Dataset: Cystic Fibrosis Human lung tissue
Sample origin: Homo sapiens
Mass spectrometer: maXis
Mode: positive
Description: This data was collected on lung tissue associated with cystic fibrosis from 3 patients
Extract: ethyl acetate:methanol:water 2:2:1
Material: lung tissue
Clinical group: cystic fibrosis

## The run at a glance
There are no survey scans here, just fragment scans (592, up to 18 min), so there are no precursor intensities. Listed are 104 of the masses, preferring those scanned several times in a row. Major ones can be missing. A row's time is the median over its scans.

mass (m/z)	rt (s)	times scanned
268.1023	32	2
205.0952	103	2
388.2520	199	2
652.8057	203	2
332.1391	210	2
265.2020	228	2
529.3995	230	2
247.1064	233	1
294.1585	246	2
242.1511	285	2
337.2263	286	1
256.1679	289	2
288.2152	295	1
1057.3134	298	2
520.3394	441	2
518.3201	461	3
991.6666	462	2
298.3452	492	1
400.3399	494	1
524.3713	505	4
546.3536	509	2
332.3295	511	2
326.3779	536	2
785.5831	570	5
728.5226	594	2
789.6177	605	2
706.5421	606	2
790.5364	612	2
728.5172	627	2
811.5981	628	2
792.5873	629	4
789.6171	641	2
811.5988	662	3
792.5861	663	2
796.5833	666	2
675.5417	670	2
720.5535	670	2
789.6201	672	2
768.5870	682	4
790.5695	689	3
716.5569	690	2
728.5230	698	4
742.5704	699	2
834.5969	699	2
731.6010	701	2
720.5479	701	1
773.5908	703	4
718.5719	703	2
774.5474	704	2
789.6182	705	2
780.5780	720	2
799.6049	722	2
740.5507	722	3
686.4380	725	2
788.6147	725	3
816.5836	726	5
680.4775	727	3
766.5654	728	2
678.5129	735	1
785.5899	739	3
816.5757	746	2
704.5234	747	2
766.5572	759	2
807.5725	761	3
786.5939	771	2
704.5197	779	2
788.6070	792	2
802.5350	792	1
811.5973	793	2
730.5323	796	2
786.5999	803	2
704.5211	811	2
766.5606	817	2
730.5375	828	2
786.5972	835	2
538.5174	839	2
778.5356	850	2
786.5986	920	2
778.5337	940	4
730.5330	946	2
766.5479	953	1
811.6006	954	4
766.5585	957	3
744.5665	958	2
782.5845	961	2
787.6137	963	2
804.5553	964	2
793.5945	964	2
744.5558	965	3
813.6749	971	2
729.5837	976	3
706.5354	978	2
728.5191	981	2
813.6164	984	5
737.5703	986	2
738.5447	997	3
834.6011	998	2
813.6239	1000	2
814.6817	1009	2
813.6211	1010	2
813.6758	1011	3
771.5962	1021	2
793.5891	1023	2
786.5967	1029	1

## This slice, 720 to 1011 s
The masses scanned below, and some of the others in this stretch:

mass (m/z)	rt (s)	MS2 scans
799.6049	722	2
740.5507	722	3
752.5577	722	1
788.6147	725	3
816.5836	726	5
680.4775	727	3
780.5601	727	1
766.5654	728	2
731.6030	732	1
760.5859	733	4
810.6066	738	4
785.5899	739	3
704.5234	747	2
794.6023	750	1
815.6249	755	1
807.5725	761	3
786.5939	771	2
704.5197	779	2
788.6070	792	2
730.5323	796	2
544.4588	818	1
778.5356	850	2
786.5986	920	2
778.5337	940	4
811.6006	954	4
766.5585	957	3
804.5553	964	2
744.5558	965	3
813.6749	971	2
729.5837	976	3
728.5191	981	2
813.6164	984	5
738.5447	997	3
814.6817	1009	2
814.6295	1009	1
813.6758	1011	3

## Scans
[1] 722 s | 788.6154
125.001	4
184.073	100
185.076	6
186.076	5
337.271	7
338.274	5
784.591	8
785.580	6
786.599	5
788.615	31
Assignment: Level 3: PC 36:1 | C44H86NO8P | [M+H]+.
Assigned peaks:
  337.271 C21H37O3+
  788.615 precursor

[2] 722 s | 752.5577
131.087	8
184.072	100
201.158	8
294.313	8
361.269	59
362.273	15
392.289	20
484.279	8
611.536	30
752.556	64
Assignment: Composition C43H79NO7P+; not identified further. (p = 0.98). Class: Glycerophospholipids.
Assigned peaks:
  294.313 C20H40N+
  361.269 C23H37O3+
  392.289 C20H43NO4P+
  484.279 C25H43NO6P+
  611.536 C41H71O3+ (loss of C2H8NO4P)
  752.556 precursor

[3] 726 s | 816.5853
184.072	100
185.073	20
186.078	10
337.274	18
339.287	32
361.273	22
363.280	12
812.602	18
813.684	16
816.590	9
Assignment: Composition C46H84NNaO7P+; not identified further. Another ion of the same compound would help confirm this. (p = 0.91)

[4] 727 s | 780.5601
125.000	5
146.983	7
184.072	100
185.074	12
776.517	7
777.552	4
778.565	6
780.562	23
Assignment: Likely formula C44H78NO8P ([M+H]+, ion C44H79NO8P+). (p = 0.96). Class: Glycerophospholipids.
Assigned peaks:
  146.983 C4H4O4P+

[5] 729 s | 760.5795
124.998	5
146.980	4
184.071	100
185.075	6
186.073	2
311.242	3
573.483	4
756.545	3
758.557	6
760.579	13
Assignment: Likely formula C42H82NO8P ([M+H]+, ion C42H83NO8P+). (p = 0.97) Class: Glycerophospholipids.

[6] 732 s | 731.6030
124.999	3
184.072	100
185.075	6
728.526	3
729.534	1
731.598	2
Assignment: [M+H]+ of SM 36:1;O2, C41H83N2O6P (rule-based lipid annotation). Sum composition; the individual chains are not resolved.

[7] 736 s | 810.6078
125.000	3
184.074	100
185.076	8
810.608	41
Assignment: Likely formula C46H84NO8P ([M+H]+, ion C46H85NO8P+). (p = 0.97) Class: Glycerophospholipids.

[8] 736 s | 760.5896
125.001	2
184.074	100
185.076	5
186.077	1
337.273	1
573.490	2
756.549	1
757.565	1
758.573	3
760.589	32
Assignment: Likely formula C42H82NO8P ([M+H]+, ion C42H83NO8P+). (p = 0.98) Class: Glycerophospholipids.

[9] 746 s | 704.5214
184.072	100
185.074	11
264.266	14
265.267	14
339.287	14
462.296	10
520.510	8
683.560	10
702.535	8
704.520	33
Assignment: Level 3: PC 30:1 | C38H74NO8P | [M+H]+.
Assigned peaks:
  264.266 C18H34N+
  339.287 C21H39O3+
  462.296 C23H45NO6P+
  520.510 C34H66NO2+ (loss of C4H9O6P)
  704.520 precursor

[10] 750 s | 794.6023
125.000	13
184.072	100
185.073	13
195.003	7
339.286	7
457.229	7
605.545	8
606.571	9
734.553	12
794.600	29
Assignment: Lipid: PC O-38:5 (C46H84NO7P, [M+H]+).
Assigned peaks:
  339.286 C21H39O3+
  734.553 C43H77NO6P+ (loss of C3H8O)
  794.600 precursor

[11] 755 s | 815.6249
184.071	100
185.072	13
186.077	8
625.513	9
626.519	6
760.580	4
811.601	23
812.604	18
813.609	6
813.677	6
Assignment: Ion formula probably C45H88N2O8P+.
Assigned peaks:
  760.580 C42H83NO8P+ (loss of C3H5N)

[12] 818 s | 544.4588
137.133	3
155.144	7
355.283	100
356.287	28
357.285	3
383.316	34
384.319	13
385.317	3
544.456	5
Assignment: Likely formula C31H58O6 ([M+NH4]+, ion C31H62NO6+). (p = 0.95). Class: Glycerolipids.
Assigned peaks:
  155.144 C10H19O+
  355.283 C21H39O4+ (loss of C10H23NO2)
  383.316 C23H43O4+ (loss of C8H19NO2)
  544.456 precursor

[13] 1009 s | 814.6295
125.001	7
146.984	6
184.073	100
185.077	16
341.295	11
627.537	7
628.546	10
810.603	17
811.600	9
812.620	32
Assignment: [M+H]+ of PC 38:2, C46H88NO8P. (p = 1.00).
Assigned peaks:
  146.984 C4H4O4P+

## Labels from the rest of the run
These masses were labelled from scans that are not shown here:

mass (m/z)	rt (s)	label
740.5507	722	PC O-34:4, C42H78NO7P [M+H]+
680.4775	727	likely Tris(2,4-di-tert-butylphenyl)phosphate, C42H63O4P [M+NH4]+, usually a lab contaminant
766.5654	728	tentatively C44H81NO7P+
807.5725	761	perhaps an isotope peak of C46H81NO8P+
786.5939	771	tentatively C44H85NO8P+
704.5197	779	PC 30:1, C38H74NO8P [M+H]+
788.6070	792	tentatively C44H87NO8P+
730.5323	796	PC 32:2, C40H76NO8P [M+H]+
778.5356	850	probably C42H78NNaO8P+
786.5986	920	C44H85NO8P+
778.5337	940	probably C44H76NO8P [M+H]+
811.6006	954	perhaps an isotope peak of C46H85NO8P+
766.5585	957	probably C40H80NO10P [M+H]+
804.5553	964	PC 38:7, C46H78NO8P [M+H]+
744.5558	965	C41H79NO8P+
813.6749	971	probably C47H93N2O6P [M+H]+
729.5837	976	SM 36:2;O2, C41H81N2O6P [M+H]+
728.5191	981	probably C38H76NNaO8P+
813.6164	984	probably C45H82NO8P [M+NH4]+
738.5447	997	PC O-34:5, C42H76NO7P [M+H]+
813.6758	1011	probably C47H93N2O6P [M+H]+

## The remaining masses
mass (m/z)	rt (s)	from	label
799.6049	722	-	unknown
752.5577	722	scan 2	C43H79NO7P+
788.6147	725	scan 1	PC 36:1, C44H86NO8P [M+H]+
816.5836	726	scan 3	probably C46H84NNaO7P+
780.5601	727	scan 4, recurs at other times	probably C44H78NO8P [M+H]+ (perhaps background, or a peak's tail)
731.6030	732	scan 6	SM 36:1;O2, C41H83N2O6P [M+H]+
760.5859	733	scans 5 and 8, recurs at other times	probably C42H82NO8P [M+H]+ (perhaps background, or a peak's tail)
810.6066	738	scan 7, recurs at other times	probably C46H84NO8P [M+H]+ (perhaps background, or a peak's tail)
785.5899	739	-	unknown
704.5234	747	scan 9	PC 30:1, C38H74NO8P [M+H]+
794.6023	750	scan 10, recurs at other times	PC O-38:5, C46H84NO7P [M+H]+ (perhaps background, or a peak's tail)
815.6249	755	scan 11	tentatively C45H88N2O8P+
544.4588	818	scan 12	probably C31H58O6 [M+NH4]+
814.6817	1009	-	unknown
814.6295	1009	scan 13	PC 38:2, C46H88NO8P [M+H]+